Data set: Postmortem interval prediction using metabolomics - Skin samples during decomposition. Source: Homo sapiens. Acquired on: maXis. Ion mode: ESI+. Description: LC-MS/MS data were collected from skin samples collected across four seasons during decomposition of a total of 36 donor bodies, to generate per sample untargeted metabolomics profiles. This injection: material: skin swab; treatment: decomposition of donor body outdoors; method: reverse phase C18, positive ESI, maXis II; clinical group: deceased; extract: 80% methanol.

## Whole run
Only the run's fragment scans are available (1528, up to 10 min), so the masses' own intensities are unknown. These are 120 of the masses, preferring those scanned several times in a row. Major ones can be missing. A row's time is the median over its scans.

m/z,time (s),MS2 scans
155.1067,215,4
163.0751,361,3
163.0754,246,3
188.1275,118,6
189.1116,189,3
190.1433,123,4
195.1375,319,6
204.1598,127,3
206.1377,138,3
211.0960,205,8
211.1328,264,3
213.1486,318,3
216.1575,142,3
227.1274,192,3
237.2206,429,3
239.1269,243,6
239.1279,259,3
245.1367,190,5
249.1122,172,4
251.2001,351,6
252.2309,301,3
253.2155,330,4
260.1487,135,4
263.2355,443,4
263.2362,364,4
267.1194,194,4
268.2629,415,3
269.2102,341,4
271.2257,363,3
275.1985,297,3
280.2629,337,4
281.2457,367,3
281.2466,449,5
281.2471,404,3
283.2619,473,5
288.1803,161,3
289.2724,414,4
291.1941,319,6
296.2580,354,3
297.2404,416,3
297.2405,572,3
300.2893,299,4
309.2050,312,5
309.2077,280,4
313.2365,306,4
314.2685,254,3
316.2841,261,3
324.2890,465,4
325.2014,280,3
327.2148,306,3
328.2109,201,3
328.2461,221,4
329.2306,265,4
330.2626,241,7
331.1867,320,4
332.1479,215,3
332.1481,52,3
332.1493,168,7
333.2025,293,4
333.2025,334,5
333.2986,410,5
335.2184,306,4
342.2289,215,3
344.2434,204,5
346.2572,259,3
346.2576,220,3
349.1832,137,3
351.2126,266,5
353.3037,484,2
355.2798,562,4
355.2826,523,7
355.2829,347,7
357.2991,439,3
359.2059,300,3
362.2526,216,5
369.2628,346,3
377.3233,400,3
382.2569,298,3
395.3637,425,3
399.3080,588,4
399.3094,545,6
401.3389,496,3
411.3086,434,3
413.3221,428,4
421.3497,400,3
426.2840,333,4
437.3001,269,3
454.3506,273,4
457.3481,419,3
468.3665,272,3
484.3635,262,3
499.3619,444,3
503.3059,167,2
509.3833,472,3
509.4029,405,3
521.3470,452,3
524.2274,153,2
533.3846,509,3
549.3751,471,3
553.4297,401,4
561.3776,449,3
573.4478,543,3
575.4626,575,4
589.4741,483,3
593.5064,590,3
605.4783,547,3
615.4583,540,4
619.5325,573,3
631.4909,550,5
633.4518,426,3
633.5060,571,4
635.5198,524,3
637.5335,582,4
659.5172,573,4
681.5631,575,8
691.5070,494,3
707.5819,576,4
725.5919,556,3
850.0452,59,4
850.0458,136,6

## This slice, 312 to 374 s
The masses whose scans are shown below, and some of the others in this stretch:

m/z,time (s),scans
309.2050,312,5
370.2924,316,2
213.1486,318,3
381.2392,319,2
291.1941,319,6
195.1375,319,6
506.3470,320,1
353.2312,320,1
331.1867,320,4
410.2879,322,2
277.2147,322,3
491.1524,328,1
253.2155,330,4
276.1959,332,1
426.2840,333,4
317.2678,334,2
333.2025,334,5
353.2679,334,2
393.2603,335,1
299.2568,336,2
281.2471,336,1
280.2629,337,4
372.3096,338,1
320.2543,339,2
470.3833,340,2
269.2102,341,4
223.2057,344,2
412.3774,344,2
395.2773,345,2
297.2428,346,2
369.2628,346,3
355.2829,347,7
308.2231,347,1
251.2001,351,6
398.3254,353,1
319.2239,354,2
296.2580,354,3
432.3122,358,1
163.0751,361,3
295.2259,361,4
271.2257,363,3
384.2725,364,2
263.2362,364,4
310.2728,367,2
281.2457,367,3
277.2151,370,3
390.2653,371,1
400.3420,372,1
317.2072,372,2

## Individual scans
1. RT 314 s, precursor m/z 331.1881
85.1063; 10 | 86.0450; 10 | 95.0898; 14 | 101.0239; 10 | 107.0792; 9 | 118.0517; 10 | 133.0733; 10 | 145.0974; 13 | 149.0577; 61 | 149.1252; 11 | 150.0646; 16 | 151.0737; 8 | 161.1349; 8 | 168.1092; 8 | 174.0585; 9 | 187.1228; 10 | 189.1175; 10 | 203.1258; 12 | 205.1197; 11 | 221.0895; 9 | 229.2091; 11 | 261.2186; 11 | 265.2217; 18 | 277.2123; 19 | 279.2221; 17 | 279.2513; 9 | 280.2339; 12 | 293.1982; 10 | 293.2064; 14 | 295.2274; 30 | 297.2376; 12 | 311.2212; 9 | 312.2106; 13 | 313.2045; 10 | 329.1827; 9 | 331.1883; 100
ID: Tentative composition C20H27O4+. A better scan would help confirm this. Much of the strong signal is not assigned to this ion.

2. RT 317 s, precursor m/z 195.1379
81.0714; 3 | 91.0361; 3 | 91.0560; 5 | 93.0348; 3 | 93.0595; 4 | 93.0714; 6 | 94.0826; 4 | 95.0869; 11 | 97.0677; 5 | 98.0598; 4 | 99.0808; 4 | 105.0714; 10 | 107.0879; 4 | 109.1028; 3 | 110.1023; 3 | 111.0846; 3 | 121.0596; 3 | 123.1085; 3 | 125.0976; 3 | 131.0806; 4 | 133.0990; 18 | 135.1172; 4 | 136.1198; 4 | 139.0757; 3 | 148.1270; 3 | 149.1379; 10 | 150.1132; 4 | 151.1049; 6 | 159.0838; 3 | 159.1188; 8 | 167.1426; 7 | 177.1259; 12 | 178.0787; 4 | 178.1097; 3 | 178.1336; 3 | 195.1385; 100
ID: Ion formula C12H19O2+; adduct and structure open.

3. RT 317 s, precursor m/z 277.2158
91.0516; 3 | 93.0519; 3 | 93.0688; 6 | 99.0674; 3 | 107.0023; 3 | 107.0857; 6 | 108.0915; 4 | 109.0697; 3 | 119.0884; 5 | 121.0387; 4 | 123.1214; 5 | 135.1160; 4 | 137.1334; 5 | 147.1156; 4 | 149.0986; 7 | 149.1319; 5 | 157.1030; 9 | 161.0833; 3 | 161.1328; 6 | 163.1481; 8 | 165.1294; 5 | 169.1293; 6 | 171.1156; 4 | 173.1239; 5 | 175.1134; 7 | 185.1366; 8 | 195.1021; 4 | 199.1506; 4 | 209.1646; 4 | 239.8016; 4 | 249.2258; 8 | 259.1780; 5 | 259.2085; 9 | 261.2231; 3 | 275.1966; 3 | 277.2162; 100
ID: Tentative composition C18H29O2+.

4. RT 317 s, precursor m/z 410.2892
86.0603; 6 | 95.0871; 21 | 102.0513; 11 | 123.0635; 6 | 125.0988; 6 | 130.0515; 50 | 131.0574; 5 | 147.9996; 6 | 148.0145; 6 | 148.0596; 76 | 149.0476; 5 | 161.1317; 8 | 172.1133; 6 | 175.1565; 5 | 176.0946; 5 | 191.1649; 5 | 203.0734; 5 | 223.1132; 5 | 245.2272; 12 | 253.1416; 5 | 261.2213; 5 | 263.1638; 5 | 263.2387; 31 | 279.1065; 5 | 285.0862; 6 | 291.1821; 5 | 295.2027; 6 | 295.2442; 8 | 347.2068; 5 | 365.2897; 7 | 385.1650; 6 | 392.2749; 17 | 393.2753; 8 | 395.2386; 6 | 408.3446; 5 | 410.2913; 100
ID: C23H40NO5+; most likely C23H39NO5 as [M+H]+. No structure assigned. Likely class: Carboxylic acids and derivatives.
Peak formulas, by exact mass: 86.0603 = C4H8NO+; 95.0871 = C7H11+; 123.0635 = C4H11O4+; 130.0515 = C5H8NO3+; 148.0596 = C5H10NO4+; 161.1317 = C12H17+; 172.1133 = C12H14N+; 191.1649 = C10H23O3+; 223.1132 = C16H15O+; 245.2272 = C18H29+; 253.1416 = C14H21O4+; 261.2213 = C18H29O+; 263.1638 = C16H23O3+; 263.2387 = C18H31O+; 295.2027 = C21H27O+; 295.2442 = C22H31+; 410.2913 = precursor

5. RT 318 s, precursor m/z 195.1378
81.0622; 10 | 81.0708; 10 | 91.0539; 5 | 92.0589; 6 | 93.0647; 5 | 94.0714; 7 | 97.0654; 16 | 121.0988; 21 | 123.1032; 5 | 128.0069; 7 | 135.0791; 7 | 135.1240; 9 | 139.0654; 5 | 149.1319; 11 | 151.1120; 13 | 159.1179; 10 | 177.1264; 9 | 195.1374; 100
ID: Ion formula C12H19O2+; adduct and structure open.
Peak formulas, by exact mass: 81.0708 = C6H9+; 91.0539 = C7H7+; 97.0654 = C6H9O+; 135.0791 = C9H11O+; 149.1319 = C11H17+; 151.1120 = C10H15O+; 159.1179 = C12H15+; 177.1264 = C12H17O+; 195.1374 = precursor
Structure candidates for C12H18O2 [M+H]+, most likely first: CC1CCC(O)C2(C)CCC(=O)C=C12, p=5%; 1,5,5-trimethyl-6-oxobicyclo[2.2.2]octane-2-carbaldehyde, CC1(C)C(=O)C2(C)CCC1CC2C=O, p=5%; Teuhetenone A, CC1(O)CCCC2(C)CCC(=O)C=C12, p=4%; something else, p=86%

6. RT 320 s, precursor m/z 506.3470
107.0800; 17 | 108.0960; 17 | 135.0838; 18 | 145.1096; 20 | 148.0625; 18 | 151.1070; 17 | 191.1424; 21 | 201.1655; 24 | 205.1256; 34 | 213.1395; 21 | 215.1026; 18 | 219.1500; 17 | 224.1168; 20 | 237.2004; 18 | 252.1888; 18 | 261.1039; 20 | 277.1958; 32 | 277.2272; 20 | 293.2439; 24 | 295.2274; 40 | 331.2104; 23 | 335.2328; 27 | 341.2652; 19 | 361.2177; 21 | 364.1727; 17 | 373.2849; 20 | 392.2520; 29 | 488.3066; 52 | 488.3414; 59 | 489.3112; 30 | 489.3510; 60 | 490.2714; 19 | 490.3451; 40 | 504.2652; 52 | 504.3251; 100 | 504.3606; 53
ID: Precursor loses H2O to 488.3414. Small ions: 107.0800 C3H11N2O2+. Formula: undetermined. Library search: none.

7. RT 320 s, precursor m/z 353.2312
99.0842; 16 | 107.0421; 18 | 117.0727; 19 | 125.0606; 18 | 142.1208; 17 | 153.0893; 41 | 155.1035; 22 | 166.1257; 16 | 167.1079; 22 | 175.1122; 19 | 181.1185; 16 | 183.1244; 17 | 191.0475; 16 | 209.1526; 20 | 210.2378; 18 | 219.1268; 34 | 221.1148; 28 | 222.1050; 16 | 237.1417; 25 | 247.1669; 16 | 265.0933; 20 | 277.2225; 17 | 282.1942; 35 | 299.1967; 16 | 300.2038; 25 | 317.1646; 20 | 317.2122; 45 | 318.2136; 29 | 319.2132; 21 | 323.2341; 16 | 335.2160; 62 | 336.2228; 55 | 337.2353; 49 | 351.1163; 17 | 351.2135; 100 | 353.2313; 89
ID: Tentative composition C20H33O5+. Much of the strong signal is not assigned to this ion.

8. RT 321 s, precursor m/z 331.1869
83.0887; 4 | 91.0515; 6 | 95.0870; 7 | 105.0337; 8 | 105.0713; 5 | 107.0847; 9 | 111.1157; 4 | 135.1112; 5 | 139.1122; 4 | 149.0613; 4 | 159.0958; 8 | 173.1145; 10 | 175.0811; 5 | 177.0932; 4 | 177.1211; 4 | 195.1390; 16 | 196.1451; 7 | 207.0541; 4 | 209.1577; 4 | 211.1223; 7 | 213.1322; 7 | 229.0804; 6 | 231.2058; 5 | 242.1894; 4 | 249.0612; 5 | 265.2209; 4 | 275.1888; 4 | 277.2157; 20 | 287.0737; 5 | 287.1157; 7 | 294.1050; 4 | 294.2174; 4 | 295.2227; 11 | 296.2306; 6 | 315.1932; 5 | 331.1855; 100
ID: Small ions: 135.1112 C5H15N2O2+, 111.1157 C8H15+, 95.0870 C7H11+. Formula: undetermined. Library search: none.

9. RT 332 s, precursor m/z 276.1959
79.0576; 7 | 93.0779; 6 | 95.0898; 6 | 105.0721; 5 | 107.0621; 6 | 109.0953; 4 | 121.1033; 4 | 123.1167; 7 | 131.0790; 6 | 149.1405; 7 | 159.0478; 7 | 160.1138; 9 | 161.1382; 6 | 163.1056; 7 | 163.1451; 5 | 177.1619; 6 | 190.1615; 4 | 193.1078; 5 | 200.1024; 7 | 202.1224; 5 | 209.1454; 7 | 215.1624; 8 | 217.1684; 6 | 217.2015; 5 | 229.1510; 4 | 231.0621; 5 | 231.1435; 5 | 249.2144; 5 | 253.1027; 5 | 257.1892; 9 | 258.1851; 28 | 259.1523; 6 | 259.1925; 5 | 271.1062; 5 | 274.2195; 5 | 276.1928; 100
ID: Tentative composition C17H26NO2+.

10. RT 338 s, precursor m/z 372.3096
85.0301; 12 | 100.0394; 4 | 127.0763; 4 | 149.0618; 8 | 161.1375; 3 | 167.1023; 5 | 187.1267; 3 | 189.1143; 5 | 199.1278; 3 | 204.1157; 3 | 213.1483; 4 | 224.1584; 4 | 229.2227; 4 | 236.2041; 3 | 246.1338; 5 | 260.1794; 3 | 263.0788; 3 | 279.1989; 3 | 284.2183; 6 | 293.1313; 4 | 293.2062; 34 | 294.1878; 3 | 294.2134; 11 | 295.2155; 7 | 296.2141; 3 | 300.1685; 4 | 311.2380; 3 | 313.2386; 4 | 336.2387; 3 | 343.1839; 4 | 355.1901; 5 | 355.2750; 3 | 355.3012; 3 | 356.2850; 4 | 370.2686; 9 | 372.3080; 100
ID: Tentative composition C21H42NO4+. This ion alone may not settle the call.

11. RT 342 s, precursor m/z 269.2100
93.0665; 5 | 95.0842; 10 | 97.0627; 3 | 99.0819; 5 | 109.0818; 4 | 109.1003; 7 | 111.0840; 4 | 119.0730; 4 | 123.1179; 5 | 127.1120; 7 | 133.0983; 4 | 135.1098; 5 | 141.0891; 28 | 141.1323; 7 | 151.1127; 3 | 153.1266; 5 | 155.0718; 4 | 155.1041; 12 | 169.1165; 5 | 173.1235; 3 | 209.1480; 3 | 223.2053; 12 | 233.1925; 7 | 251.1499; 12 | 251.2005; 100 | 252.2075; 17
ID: Ion formula C16H29O3+; adduct and structure open.
Peak formulas, by exact mass: 95.0842 = C7H11+; 99.0819 = C6H11O+; 109.1003 = C8H13+; 123.1179 = C9H15+; 127.1120 = C8H15O+; 153.1266 = C10H17O+; 223.2053 = C15H27O+; 233.1925 = C16H25O+; 251.2005 = C16H27O2+
Structure candidates for C16H28O3 [M+H]+, most likely first: NP45, CC1(C)CCCC2(C)C1CCC(C)(O)C2CC(=O)O, p=14%; something else, p=86%

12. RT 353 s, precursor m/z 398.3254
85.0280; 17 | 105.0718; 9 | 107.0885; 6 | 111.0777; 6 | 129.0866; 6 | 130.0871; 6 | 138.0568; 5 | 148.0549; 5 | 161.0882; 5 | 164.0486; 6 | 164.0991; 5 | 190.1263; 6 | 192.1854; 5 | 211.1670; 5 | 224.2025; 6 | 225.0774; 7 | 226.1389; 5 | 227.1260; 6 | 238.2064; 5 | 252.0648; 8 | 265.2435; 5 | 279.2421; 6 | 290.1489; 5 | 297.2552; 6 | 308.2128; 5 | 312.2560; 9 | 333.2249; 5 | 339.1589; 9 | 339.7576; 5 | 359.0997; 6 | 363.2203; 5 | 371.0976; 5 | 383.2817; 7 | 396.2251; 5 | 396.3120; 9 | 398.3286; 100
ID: Tentative composition C23H44NO4+.

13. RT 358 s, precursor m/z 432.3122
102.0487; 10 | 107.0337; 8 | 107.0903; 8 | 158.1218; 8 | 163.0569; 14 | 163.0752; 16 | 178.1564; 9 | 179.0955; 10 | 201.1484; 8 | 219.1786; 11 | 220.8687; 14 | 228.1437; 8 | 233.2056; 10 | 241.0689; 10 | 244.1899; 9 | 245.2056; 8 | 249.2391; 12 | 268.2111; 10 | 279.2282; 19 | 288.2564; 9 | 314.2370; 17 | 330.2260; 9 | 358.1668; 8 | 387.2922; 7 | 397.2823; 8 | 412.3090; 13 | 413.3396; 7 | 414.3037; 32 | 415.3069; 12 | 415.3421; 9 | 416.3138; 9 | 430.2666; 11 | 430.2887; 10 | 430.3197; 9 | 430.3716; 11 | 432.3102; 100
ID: Precursor loses H2O to 414.3037, HF to 412.3090, CH3NO to 387.2922. Formula: undetermined. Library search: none.

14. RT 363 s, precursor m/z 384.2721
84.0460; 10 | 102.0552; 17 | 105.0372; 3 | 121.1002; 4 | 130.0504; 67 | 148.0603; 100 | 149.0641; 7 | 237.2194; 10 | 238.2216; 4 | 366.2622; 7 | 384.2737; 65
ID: C21H37NO5, seen as [M+H]+: FA 16:1 amide of glutamic acid.
Peak formulas, by exact mass: 84.0460 = C4H6NO+; 102.0552 = C4H8NO2+; 121.1002 = C9H13+; 130.0504 = C5H8NO3+; 148.0603 = C5H10NO4+; 237.2194 = C16H29O+; 366.2622 = C21H36NO4+; 384.2737 = precursor

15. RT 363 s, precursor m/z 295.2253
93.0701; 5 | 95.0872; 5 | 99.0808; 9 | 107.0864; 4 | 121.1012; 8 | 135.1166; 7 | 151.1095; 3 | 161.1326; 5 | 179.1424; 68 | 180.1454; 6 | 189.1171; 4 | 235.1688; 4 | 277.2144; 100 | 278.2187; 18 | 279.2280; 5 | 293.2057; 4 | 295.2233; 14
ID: [M+H]+ of FA 18:3;O, C18H30O3; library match, given at the level the spectrum supports.
Peak formulas, by exact mass: 93.0701 = C7H9+; 95.0872 = C7H11+; 99.0808 = C6H11O+; 107.0864 = C8H11+; 121.1012 = C9H13+; 135.1166 = C10H15+; 161.1326 = C12H17+; 179.1424 = C12H19O+; 235.1688 = C15H23O2+; 277.2144 = C18H29O2+

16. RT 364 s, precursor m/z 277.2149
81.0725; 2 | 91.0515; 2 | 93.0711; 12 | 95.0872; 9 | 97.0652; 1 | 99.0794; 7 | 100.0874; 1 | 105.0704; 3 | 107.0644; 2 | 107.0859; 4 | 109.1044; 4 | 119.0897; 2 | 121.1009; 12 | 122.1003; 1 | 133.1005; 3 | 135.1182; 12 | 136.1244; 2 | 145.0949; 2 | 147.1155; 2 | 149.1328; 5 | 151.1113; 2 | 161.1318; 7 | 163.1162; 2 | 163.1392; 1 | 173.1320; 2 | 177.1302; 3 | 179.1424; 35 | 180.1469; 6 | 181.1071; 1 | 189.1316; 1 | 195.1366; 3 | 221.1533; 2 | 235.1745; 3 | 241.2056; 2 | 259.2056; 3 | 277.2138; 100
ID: Ion formula C18H29O2+; adduct and structure open.
Peak formulas, by exact mass: 93.0711 = C7H9+; 95.0872 = C7H11+; 97.0652 = C6H9O+; 99.0794 = C6H11O+; 105.0704 = C8H9+; 107.0859 = C8H11+; 121.1009 = C9H13+; 133.1005 = C10H13+; 135.1182 = C10H15+; 147.1155 = C11H15+; 149.1328 = C11H17+; 151.1113 = C10H15O+; 161.1318 = C12H17+; 173.1320 = C13H17+; 179.1424 = C12H19O+; 195.1366 = C12H19O2+; 221.1533 = C14H21O2+; 259.2056 = C18H27O+; 277.2138 = precursor

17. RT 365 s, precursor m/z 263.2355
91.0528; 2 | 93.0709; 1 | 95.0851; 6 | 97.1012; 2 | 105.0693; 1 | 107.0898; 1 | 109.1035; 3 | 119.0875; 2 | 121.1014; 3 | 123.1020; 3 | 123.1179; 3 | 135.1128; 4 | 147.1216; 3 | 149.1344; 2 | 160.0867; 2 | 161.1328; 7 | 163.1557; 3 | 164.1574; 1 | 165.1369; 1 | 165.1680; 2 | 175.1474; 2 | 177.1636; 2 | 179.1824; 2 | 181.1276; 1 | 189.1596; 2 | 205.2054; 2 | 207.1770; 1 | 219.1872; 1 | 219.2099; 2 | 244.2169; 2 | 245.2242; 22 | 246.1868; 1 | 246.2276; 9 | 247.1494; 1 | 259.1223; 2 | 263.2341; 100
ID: Ion formula C18H31O+; adduct and structure open.
Peak formulas, by exact mass: 91.0528 = C7H7+; 93.0709 = C7H9+; 95.0851 = C7H11+; 97.1012 = C7H13+; 105.0693 = C8H9+; 121.1014 = C9H13+; 123.1179 = C9H15+; 149.1344 = C11H17+; 161.1328 = C12H17+; 175.1474 = C13H19+; 177.1636 = C13H21+; 219.2099 = C16H27+; 245.2242 = C18H29+; 263.2341 = precursor

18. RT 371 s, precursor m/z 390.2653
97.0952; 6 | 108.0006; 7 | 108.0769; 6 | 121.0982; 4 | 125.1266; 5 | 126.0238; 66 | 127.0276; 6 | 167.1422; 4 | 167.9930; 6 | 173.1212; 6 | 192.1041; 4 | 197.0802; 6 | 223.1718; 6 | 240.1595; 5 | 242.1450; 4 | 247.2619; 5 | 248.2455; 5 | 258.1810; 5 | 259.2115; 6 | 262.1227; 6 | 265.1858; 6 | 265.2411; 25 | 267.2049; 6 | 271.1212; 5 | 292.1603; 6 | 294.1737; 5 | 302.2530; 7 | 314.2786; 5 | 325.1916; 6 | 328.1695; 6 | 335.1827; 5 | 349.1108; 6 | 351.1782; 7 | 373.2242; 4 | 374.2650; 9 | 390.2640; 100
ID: A weak lead: FA 18:1 amide of taurine, C20H39NO4S, [M+H]+.
Peak formulas, by exact mass: 126.0238 = C2H8NO3S+; 167.1422 = C11H19O+; 197.0802 = C10H13O4+; 223.1718 = C14H23O2+; 240.1595 = C13H22NO3+; 259.2115 = C15H31OS+; 265.1858 = C13H29O3S+; 292.1603 = C13H26NO4S+; 294.1737 = C13H28NO4S+; 302.2530 = C17H36NOS+; 390.2640 = precursor

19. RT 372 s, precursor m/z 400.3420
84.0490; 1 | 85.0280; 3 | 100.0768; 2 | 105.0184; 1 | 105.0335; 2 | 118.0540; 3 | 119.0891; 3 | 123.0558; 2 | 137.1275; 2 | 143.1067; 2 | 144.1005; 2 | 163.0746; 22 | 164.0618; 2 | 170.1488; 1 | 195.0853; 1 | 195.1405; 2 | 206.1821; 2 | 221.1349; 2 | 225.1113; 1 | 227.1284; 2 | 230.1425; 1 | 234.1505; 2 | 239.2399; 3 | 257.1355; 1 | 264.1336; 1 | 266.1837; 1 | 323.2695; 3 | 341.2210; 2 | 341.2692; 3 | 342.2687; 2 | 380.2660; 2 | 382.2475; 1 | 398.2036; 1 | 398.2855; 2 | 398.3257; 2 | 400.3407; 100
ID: Tentative composition C23H46NO4+.
Peak formulas, by exact mass: 85.0280 = C4H5O2+; 100.0768 = C5H10NO+; 105.0184 = C3H5O4+; 105.0335 = C7H5O+; 143.1067 = C8H15O2+; 144.1005 = C7H14NO2+; 163.0746 = C10H11O2+; 341.2692 = C20H37O4+; 400.3407 = precursor

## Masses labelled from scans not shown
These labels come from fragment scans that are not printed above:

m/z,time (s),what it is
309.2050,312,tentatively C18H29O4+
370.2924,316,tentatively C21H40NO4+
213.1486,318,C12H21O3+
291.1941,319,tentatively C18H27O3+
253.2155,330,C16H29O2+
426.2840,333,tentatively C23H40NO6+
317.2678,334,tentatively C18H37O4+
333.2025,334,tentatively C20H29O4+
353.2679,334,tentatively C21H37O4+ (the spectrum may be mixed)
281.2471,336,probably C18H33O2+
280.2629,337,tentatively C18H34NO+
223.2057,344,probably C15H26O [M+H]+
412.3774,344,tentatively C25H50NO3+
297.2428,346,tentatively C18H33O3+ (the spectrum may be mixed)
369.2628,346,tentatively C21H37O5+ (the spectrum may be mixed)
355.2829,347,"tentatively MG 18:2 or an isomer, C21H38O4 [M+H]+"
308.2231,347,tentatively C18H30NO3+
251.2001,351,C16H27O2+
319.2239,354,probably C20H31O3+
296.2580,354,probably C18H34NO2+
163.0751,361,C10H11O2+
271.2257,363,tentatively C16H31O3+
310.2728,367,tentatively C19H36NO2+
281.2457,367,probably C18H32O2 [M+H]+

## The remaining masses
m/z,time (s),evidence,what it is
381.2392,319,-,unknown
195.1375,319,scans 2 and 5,probably C12H19O2+
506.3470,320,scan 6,unknown
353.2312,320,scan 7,tentatively C20H33O5+ (the spectrum may be mixed)
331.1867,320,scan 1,tentatively C20H27O4+ (the spectrum may be mixed)
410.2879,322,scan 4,probably C23H39NO5 [M+H]+
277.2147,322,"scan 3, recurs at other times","tentatively C18H29O2+ (perhaps background, or a peak's tail)"
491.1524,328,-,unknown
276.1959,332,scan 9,tentatively C17H26NO2+
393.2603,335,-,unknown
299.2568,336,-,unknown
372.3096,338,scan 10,tentatively C21H42NO4+
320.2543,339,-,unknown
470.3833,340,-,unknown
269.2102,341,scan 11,C16H29O3+
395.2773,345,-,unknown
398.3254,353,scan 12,tentatively C23H44NO4+
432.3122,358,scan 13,unknown
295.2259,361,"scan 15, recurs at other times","putatively FA 18:3;O, C18H30O3 [M+H]+ (perhaps background, or a peak's tail)"
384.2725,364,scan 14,"putatively FA 16:1 amide of glutamic acid, C21H37NO5 [M+H]+"
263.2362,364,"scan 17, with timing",probably [M+H-H2O]+ of the molecule that gives 281.2457 (C18H32O2)
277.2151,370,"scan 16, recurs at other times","C18H29O2+ (perhaps background, or a peak's tail)"
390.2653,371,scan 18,"tentatively FA 18:1 amide of taurine, C20H39NO4S [M+H]+"
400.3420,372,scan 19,tentatively C23H46NO4+
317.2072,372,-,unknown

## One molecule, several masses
- At 367 s, 2 masses probably come from one molecule, C18H32O2: 281.2457 [M+H]+ and 263.2362 [M+H-H2O]+.